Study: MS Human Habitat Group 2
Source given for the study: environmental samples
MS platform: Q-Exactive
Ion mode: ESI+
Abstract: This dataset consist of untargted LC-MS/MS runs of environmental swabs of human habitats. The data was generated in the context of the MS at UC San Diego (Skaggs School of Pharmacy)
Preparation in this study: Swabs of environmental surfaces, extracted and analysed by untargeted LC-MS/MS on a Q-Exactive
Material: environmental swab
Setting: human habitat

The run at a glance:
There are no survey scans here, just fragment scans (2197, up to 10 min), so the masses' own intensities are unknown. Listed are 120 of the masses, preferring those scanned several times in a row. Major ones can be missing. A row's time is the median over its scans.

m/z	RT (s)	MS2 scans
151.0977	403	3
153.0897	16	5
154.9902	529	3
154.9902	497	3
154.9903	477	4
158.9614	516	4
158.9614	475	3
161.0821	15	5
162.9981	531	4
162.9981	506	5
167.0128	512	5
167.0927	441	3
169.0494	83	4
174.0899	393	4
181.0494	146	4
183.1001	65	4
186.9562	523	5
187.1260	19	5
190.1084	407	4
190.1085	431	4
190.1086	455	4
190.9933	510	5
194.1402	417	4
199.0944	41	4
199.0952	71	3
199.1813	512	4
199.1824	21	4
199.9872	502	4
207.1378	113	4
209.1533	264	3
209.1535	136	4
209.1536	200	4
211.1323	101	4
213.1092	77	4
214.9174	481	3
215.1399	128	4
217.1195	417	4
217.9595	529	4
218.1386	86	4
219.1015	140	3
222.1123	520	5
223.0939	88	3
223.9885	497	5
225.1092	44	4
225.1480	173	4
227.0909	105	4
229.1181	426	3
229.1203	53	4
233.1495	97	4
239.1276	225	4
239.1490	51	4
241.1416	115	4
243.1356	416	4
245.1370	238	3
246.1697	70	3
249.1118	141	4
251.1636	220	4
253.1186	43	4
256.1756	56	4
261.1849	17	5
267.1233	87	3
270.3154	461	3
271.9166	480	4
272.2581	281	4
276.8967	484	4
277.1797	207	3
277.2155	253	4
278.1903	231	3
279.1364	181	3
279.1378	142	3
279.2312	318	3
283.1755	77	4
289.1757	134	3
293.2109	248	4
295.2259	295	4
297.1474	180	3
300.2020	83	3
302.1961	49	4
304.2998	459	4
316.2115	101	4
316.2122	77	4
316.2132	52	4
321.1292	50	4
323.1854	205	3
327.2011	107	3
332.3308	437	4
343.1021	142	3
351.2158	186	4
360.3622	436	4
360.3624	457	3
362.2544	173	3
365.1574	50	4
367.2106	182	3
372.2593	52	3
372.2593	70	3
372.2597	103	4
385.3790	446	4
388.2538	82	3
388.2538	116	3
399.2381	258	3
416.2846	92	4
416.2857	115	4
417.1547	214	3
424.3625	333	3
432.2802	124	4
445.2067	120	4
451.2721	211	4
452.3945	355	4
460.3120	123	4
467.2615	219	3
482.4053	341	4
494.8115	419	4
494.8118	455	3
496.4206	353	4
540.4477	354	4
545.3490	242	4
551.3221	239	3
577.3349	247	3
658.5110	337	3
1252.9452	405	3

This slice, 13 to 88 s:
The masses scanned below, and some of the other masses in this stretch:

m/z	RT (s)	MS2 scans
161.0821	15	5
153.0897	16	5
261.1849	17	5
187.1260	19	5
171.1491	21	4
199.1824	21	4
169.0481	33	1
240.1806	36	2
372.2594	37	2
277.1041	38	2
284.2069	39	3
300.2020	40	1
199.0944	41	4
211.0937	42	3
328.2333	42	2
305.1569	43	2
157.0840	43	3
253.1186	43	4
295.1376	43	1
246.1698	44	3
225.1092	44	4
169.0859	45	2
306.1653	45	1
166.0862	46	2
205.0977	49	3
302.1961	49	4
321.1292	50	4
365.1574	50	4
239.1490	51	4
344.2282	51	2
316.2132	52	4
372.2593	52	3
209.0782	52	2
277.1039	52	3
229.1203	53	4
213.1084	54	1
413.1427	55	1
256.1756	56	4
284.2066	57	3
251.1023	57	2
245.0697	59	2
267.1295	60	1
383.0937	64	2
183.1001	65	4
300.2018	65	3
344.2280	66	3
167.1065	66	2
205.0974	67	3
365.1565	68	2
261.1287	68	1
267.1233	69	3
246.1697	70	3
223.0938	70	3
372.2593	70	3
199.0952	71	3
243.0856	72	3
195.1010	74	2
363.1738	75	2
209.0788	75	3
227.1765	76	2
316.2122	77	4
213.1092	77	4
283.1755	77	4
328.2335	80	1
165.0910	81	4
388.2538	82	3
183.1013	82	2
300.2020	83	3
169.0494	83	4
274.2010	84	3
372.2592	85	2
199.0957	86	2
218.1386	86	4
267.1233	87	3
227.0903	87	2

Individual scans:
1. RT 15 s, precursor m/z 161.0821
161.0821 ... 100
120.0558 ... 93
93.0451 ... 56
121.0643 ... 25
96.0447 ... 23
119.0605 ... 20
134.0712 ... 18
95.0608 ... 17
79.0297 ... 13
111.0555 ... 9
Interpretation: The ion is C8H9N4+. Estimated probability 0.97.
Peaks:
- 79.0297 C4H3N2+ (loss of C4H6N2)
- 93.0451 C5H5N2+ (loss of C3H4N2)
- 95.0608 C5H7N2+ (loss of C3H2N2)
- 119.0605 C7H7N2+ (loss of CH2N2)
- 120.0558 C6H6N3+ (loss of C2H3N)
- 121.0643 C6H7N3+•
- 134.0712 C7H8N3+ (loss of HCN)
- 161.0821 precursor

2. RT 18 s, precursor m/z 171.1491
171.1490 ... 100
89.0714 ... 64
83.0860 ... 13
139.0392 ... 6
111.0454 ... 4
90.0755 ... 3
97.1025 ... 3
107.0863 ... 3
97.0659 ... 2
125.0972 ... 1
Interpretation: Likely formula C9H18N2O ([M+H]+, ion C9H19N2O+). Estimated probability 0.91.
Peaks:
- 83.0860 C6H11+ (loss of C3H8N2O)
- 89.0714 C3H9N2O+ (loss of C6H10)
- 107.0863 C8H11+
- 171.1490 precursor
Possible structures for C9H18N2O [M+H]+ (probability):
- 0.25 3-Cyclohexyl-1,1-dimethylurea, CN(C)C(=O)NC1CCCCC1
- 0.05 1-Cyclohexyl-3-ethylurea, CCNC(=O)NC1CCCCC1
- 0.70 not listed

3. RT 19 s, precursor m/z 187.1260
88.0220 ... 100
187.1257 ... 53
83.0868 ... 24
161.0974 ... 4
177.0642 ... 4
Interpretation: Likely formula C9H18N2S ([M+H]+, ion C9H19N2S+). Estimated probability 0.90.
Peaks:
- 88.0220 C3H6NS+ (loss of C6H13N)
- 187.1257 precursor
Possible structures for C9H18N2S [M+H]+ (probability):
- 0.28 3-cyclohexyl-1,1-dimethylthiourea, CN(C)C(=S)NC1CCCCC1
- 0.72 not listed

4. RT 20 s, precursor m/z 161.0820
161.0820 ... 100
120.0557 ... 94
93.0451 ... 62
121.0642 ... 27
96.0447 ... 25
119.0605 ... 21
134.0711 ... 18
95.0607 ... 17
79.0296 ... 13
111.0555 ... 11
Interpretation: The ion is C8H9N4+. Estimated probability 0.97.
Peaks:
- 79.0296 C4H3N2+ (loss of C4H6N2)
- 93.0451 C5H5N2+ (loss of C3H4N2)
- 95.0607 C5H7N2+ (loss of C3H2N2)
- 119.0605 C7H7N2+ (loss of CH2N2)
- 120.0557 C6H6N3+ (loss of C2H3N)
- 121.0642 C6H7N3+•
- 134.0711 C7H8N3+ (loss of HCN)
- 161.0820 precursor

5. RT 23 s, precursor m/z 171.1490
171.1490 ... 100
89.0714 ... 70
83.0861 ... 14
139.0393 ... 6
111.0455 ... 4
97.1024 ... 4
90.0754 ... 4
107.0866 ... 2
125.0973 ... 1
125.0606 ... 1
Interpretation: Likely formula C9H18N2O ([M+H]+, ion C9H19N2O+). Estimated probability 0.91.
Peaks:
- 83.0861 C6H11+ (loss of C3H8N2O)
- 89.0714 C3H9N2O+ (loss of C6H10)
- 171.1490 precursor
Possible structures for C9H18N2O [M+H]+ (probability):
- 0.25 3-Cyclohexyl-1,1-dimethylurea, CN(C)C(=O)NC1CCCCC1
- 0.05 1-Cyclohexyl-3-ethylurea, CCNC(=O)NC1CCCCC1
- 0.70 not listed

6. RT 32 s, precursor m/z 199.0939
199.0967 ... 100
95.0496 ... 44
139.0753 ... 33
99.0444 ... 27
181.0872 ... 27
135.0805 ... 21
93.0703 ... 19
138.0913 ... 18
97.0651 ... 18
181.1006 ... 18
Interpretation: The ion is C10H15O4+. Estimated probability 0.92.
Peaks:
- 93.0703 C7H9+ (loss of C3H6O4)
- 95.0496 C6H7O+ (loss of C4H8O3)
- 97.0651 C6H9O+ (loss of C4H6O3)
- 99.0444 C5H7O2+ (loss of C5H8O2)
- 135.0805 C9H11O+ (loss of CH2O2 + H2O)
- 139.0753 C8H11O2+ (loss of C2H4O2)
- 199.0967 precursor

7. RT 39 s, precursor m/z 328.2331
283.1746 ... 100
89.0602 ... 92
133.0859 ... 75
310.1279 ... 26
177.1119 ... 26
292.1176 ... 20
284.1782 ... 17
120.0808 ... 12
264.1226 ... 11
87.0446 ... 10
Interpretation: Likely formula C14H30O7 ([M+NH4]+, ion C14H34NO7+). Estimated probability 0.92. Class: Organooxygen compounds.
Peaks:
- 87.0446 C4H7O2+
- 89.0602 C4H9O2+
- 133.0859 C6H13O3+
- 177.1119 C8H17O4+
- 283.1746 C12H27O7+ (loss of C2H7N)
Possible structures for C14H30O7 [M+NH4]+ (probability):
- 0.12 CCOCCOCCOCCOCCOCCOCCO
- 0.03 CCC(O)COCCOCCOCCOCCOCCO
- 0.85 not listed

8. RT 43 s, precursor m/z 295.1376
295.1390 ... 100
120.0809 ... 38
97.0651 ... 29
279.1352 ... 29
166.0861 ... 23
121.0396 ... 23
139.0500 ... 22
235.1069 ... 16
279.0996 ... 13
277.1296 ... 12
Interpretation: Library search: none. No confident formula. Fragments with one fitting formula: 139.0500 C6H7N2O2+, 97.0651 C6H9O+.

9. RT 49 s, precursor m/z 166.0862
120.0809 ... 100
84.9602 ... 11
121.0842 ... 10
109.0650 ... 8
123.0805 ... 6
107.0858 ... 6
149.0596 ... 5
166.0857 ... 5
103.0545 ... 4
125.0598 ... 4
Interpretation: The ion is C9H12NO2+. Estimated probability 1.00.
Peaks:
- 103.0545 C8H7+ (loss of CH5NO2)
- 107.0858 C8H11+ (loss of CHNO2)
- 109.0650 C7H9O+ (loss of C2H3NO)
- 120.0809 C8H10N+ (loss of CH2O2)
- 149.0596 C9H9O2+ (loss of NH3)
- 166.0857 precursor

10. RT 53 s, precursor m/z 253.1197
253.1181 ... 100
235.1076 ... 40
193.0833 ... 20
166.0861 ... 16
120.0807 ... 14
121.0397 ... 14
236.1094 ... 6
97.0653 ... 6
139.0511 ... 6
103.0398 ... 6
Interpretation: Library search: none. No confident formula. Fragments with one fitting formula: 120.0807 C8H10N+, 97.0653 C6H9O+.

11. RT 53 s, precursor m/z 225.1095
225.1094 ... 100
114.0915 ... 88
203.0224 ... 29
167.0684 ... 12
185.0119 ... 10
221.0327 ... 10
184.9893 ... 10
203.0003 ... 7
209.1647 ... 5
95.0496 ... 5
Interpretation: Ion formula probably C10H18NaO4+. A better scan would help confirm this. Some main peaks are unassigned, so the spectrum may be mixed.

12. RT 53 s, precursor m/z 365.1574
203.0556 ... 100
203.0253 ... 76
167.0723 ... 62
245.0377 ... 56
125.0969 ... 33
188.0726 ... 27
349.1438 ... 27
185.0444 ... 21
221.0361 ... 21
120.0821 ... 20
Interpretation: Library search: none. No confident formula.

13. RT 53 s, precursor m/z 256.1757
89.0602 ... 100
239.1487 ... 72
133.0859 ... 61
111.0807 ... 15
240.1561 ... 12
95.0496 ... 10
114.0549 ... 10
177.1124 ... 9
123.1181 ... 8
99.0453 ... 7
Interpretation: [M+NH4]+ of C10H22O6; best candidate, uncertain: pentaethylene glycol, OCCOCCOCCOCCOCCO. Estimated probability 0.51.
Peaks:
- 89.0602 C4H9O2+
- 95.0496 C6H7O+
- 111.0807 C7H11O+
- 133.0859 C6H13O3+
- 177.1124 C8H17O4+
- 239.1487 C10H23O6+ (loss of NH3)
Possible structures for C10H22O6 [M+NH4]+ (probability):
- 0.51 pentaethylene glycol, OCCOCCOCCOCCOCCO
- 0.49 not listed

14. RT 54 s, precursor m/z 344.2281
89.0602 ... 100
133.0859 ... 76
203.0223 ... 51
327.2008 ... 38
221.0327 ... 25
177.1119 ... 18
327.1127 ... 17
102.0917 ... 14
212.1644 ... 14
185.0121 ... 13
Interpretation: [M+NH4]+ of C14H30O8, probably heptaethylene glycol, OCCOCCOCCOCCOCCOCCOCCO. Estimated probability 0.80. Class: Organooxygen compounds. A better scan would help confirm this.
Peaks:
- 89.0602 C4H9O2+
- 133.0859 C6H13O3+
- 177.1119 C8H17O4+
- 212.1644 C12H22NO2+
- 327.2008 C14H31O8+ (loss of NH3)
Possible structures for C14H30O8 [M+NH4]+ (probability):
- 0.80 heptaethylene glycol, OCCOCCOCCOCCOCCOCCOCCO
- 0.20 not listed

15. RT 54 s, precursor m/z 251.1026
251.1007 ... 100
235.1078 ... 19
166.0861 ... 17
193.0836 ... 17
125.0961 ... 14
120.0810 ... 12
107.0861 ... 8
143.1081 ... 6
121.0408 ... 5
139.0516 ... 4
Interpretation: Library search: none. No confident formula. Fragments with one fitting formula: 120.0810 C8H10N+, 107.0861 C8H11+.

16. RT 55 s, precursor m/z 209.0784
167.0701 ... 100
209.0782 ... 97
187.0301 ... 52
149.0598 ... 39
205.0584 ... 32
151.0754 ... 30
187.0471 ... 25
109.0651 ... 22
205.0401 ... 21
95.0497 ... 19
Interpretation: The ion is C9H14NaO4+. Another ion of the same compound would help confirm this.

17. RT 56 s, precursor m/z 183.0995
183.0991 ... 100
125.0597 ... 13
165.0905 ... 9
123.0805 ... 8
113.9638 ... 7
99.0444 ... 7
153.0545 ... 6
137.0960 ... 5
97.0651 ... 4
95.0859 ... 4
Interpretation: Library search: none. No confident formula. Fragments with one fitting formula: 153.0545 C8H9O3+, 137.0960 C9H13O+, 125.0597 C7H9O2+.

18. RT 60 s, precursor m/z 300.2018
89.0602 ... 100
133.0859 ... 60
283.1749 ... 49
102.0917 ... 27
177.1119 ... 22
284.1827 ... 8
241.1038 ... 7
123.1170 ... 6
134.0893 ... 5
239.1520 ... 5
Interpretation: The ion is C12H30NO7+. Estimated probability 1.00. Class: Organooxygen compounds.
Peaks:
- 89.0602 C4H9O2+
- 123.1170 C9H15+
- 133.0859 C6H13O3+
- 283.1749 C12H27O7+ (loss of NH3)

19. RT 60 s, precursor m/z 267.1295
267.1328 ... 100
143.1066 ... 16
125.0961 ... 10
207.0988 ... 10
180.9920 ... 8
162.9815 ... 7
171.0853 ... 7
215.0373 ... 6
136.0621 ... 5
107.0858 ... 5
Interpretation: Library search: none. No confident formula. Fragments with one fitting formula: 143.1066 C8H15O2+.

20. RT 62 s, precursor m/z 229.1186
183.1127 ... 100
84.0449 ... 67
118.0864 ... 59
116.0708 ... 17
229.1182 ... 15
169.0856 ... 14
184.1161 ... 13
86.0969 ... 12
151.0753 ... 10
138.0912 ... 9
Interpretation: Tentative: Pyroglutamylvaline (C10H16N2O4, [M+H]+), O=C(O)C(NC(=O)C1CCC(=O)N1)C(C)C, or a close isomer.
Peaks:
- 84.0449 C4H6NO+ (loss of C6H11NO3)
- 86.0969 C5H12N+ (loss of C5H5NO4)
- 116.0708 C5H10NO2+ (loss of C5H7NO2)
- 118.0864 C5H12NO2+ (loss of C5H5NO2)
- 138.0912 C8H12NO+ (loss of C2H5NO3)
- 183.1127 C9H15N2O2+ (loss of CH2O2)
- 229.1182 precursor

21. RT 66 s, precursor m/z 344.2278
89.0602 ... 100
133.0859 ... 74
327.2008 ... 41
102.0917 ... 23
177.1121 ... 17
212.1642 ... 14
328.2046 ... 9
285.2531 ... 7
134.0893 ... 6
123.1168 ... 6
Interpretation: The ion is C14H34NO8+. Estimated probability 1.00. Class: Organooxygen compounds.
Peaks:
- 89.0602 C4H9O2+
- 123.1168 C9H15+
- 133.0859 C6H13O3+
- 177.1121 C8H17O4+
- 212.1642 C12H22NO2+
- 327.2008 C14H31O8+ (loss of NH3)

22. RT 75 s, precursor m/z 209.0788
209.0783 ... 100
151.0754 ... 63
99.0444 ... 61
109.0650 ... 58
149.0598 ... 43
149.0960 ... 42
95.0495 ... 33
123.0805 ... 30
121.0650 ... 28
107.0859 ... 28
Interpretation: Ion formula probably C9H14NaO4+. The call may need more than this one scan.

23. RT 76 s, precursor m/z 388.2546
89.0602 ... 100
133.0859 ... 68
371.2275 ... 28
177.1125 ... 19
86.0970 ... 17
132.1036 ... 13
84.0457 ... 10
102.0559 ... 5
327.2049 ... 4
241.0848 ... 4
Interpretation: [M+NH4]+ of C16H34O9, probably Octaethylene glycol, OCCOCCOCCOCCOCCOCCOCCOCCO. Estimated probability 0.88. Class: Organooxygen compounds.
Peaks:
- 89.0602 C4H9O2+
- 133.0859 C6H13O3+
- 177.1125 C8H17O4+
- 371.2275 C16H35O9+ (loss of NH3)
Possible structures for C16H34O9 [M+NH4]+ (probability):
- 0.88 Octaethylene glycol, OCCOCCOCCOCCOCCOCCOCCOCCO
- 0.12 not listed

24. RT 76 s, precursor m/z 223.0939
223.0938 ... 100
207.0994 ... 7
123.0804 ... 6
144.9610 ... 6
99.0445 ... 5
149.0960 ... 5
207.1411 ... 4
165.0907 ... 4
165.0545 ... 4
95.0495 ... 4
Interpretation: Likely formula C10H16O4 ([M+Na]+, ion C10H16NaO4+).

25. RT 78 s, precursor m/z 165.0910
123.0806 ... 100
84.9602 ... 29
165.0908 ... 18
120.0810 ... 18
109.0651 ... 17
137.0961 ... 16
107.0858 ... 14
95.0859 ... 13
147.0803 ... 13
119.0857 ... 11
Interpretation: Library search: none. Formula candidates: C10H13O2+, score 0.88. Under C10H13O2+: peaks explained: 147.0803 C10H11O+, 137.0961 C9H13O+, 119.0857 C9H11+, 109.0651 C7H9O+, 107.0858 C8H11+, 95.0859 C7H11+. Losses from the precursor: H2O to 147.0803, CO to 137.0961, CH2O2 to 119.0857.

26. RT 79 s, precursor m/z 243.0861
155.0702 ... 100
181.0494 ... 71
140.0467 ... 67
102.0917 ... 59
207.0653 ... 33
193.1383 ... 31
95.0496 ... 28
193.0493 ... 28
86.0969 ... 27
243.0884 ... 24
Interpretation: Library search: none. No confident formula. Losses from the precursor: 2 H2O to 207.0653. Fragments with one fitting formula: 155.0702 C8H11O3+, 95.0496 C6H7O+.

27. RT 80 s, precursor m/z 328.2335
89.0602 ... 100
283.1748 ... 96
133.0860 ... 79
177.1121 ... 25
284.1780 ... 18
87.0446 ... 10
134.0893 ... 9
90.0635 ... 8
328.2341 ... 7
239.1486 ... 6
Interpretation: [M+NH4]+ of C14H30O7; best candidate, uncertain: CCOCCOCCOCCOCCOCCOCCO. Estimated probability 0.61. Class: Organooxygen compounds.
Peaks:
- 87.0446 C4H7O2+
- 89.0602 C4H9O2+
- 133.0860 C6H13O3+
- 177.1121 C8H17O4+
- 239.1486 C10H23O6+ (loss of C4H11NO)
- 283.1748 C12H27O7+ (loss of C2H7N)
- 328.2341 precursor
Possible structures for C14H30O7 [M+NH4]+ (probability):
- 0.61 CCOCCOCCOCCOCCOCCOCCO
- 0.39 not listed

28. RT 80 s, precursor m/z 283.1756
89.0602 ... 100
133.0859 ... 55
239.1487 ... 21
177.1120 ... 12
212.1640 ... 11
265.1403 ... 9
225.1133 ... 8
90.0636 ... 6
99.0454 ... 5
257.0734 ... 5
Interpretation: [M+H]+ of C12H26O7, probably Hexaethylene glycol, OCCOCCOCCOCCOCCOCCO. Estimated probability 0.80.
Peaks:
- 89.0602 C4H9O2+ (loss of C8H18O5)
- 133.0859 C6H13O3+ (loss of C6H14O4)
- 177.1120 C8H17O4+ (loss of C4H10O3)
- 239.1487 C10H23O6+ (loss of C2H4O)
Possible structures for C12H26O7 [M+H]+ (probability):
- 0.80 Hexaethylene glycol, OCCOCCOCCOCCOCCOCCO
- 0.20 not listed

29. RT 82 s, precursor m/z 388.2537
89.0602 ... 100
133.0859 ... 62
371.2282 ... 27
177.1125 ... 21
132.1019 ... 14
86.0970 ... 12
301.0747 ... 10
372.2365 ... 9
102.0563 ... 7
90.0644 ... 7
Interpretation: [M+NH4]+ of C16H34O9, probably Octaethylene glycol, OCCOCCOCCOCCOCCOCCOCCOCCO. Estimated probability 0.87. Class: Organooxygen compounds.
Peaks:
- 89.0602 C4H9O2+
- 133.0859 C6H13O3+
- 177.1125 C8H17O4+
- 371.2282 C16H35O9+ (loss of NH3)
Possible structures for C16H34O9 [M+NH4]+ (probability):
- 0.87 Octaethylene glycol, OCCOCCOCCOCCOCCOCCOCCOCCO
- 0.13 not listed

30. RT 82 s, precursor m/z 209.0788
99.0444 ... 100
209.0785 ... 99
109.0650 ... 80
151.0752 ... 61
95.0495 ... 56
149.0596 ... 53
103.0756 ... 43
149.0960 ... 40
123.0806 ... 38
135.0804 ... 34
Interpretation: Ion formula probably C9H14NaO4+. The call may need more than this one scan. Estimated probability 0.68.
Peaks:
- 95.0495 C6H7O+ (loss of C3H7NaO3)
- 99.0444 C5H7O2+ (loss of C4H7NaO2)
- 103.0756 C5H11O2+ (loss of C4H3NaO2)
- 109.0650 C7H9O+ (loss of C2H5NaO3)
- 135.0804 C9H11O+
- 149.0596 C9H9O2+
- 151.0752 C9H11O2+
- 209.0785 precursor

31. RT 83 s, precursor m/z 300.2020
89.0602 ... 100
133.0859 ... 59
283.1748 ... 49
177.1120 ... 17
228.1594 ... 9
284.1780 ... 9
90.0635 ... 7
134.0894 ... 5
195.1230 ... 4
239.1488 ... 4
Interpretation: C12H26O7, seen as [M+NH4]+; assigned to Hexaethylene glycol, OCCOCCOCCOCCOCCOCCO. Estimated probability 0.93.
Peaks:
- 89.0602 C4H9O2+
- 133.0859 C6H13O3+
- 195.1230 C8H19O5+ (loss of C4H11NO2)
- 228.1594 C12H22NO3+
- 283.1748 C12H27O7+ (loss of NH3)
Possible structures for C12H26O7 [M+NH4]+ (probability):
- 0.93 Hexaethylene glycol, OCCOCCOCCOCCOCCOCCO
- 0.07 not listed

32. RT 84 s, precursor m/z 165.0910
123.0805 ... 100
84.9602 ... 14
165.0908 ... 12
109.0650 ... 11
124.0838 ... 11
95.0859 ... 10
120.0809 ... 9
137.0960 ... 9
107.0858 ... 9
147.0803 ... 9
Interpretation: The ion is C10H13O2+. Estimated probability 1.00.
Peaks:
- 95.0859 C7H11+ (loss of C3H2O2)
- 107.0858 C8H11+ (loss of C2H2O2)
- 109.0650 C7H9O+ (loss of C3H4O)
- 137.0960 C9H13O+ (loss of CO)
- 147.0803 C10H11O+ (loss of H2O)
- 165.0908 precursor

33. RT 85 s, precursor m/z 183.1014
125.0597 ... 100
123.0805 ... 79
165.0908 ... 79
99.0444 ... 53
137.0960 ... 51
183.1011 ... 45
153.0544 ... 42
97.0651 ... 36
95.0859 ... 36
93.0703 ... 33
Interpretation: The ion is C10H15O3+. Estimated probability 1.00.
Peaks:
- 93.0703 C7H9+ (loss of C3H6O3)
- 95.0859 C7H11+ (loss of C3H4O3)
- 97.0651 C6H9O+ (loss of C4H6O2)
- 99.0444 C5H7O2+ (loss of C5H8O)
- 125.0597 C7H9O2+ (loss of C3H6O)
- 137.0960 C9H13O+ (loss of CH2O2)
- 153.0544 C8H9O3+ (loss of C2H6)
- 165.0908 C10H13O2+ (loss of H2O)
- 183.1011 precursor

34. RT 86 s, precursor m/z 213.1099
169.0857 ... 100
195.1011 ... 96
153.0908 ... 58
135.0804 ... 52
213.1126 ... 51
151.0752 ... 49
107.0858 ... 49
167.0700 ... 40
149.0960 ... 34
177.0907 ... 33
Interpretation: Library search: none. No confident formula.

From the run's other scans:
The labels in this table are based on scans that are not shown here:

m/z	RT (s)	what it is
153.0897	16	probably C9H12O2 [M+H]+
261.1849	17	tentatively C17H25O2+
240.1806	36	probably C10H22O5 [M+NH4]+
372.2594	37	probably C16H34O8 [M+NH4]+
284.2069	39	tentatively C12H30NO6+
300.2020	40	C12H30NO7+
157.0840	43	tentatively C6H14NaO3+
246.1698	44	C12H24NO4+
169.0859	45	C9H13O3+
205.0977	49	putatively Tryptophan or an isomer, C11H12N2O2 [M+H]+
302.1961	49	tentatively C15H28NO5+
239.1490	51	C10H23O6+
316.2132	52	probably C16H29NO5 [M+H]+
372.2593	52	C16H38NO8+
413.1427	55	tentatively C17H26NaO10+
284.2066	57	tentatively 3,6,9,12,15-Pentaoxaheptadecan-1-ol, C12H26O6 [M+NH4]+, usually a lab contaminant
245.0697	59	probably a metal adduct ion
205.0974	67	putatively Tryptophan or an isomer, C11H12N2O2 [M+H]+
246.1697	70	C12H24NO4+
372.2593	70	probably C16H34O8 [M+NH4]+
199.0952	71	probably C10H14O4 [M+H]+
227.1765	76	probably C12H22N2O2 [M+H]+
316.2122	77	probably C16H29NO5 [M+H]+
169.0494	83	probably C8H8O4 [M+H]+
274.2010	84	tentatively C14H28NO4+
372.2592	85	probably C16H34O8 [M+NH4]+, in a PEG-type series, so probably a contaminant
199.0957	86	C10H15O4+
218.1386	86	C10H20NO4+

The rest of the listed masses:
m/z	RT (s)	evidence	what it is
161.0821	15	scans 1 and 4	C8H9N4+
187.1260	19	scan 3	probably C9H18N2S [M+H]+
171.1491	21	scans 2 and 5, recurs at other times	probably C9H18N2O [M+H]+ (perhaps background, or a peak's tail)
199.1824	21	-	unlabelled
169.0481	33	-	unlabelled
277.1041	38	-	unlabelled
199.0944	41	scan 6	C10H15O4+
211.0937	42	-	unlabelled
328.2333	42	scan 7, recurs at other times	probably C14H30O7 [M+NH4]+ (perhaps background, or a peak's tail)
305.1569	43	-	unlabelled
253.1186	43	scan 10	unlabelled
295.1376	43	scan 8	unlabelled
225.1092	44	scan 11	tentatively C10H18NaO4+ (the spectrum may be mixed)
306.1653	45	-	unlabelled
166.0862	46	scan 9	C9H12NO2+
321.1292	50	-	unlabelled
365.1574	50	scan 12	unlabelled
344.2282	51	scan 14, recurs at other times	likely heptaethylene glycol, C14H30O8 [M+NH4]+, usually a lab contaminant (perhaps background, or a peak's tail)
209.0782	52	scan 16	probably C9H14NaO4+
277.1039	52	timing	probably [M+K]+ of the molecule that gives 256.1756 (tentatively pentaethylene glycol), usually a lab contaminant
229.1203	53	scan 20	tentatively Pyroglutamylvaline or an isomer, C10H16N2O4 [M+H]+
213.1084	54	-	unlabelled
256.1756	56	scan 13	tentatively pentaethylene glycol, C10H22O6 [M+NH4]+, usually a lab contaminant
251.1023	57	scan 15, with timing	probably [M+Na]+ of the molecule that gives 229.1203 (tentatively Pyroglutamylvaline or an isomer)
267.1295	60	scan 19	unlabelled
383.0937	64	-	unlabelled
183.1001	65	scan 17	unlabelled
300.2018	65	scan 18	C12H30NO7+
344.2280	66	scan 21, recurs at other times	C14H34NO8+ (perhaps background, or a peak's tail)
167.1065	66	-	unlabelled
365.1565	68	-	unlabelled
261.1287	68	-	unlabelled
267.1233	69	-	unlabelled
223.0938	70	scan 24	probably C10H16O4 [M+Na]+
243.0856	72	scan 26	unlabelled
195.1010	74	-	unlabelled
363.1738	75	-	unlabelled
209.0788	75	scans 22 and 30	tentatively C9H14NaO4+
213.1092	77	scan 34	unlabelled
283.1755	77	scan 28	likely Hexaethylene glycol, C12H26O7 [M+H]+, usually a lab contaminant
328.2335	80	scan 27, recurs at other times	tentatively CCOCCOCCOCCOCCOCCOCCO, C14H30O7 [M+NH4]+, usually a lab contaminant (perhaps background, or a peak's tail)
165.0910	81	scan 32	C10H13O2+
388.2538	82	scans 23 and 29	likely Octaethylene glycol, C16H34O9 [M+NH4]+, usually a lab contaminant
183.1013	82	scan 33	C10H15O3+
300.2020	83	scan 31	Hexaethylene glycol, C12H26O7 [M+NH4]+, usually a lab contaminant
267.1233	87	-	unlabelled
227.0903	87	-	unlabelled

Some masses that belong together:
- At 53 s, 2 masses probably come from one molecule, tentatively Pyroglutamylvaline or an isomer (C10H16N2O4): 229.1203 [M+H]+ and 251.1023 [M+Na]+.
- At 56 s, 2 masses probably come from one molecule, tentatively pentaethylene glycol (C10H22O6), usually a lab contaminant: 256.1756 [M+NH4]+ and 277.1039 [M+K]+.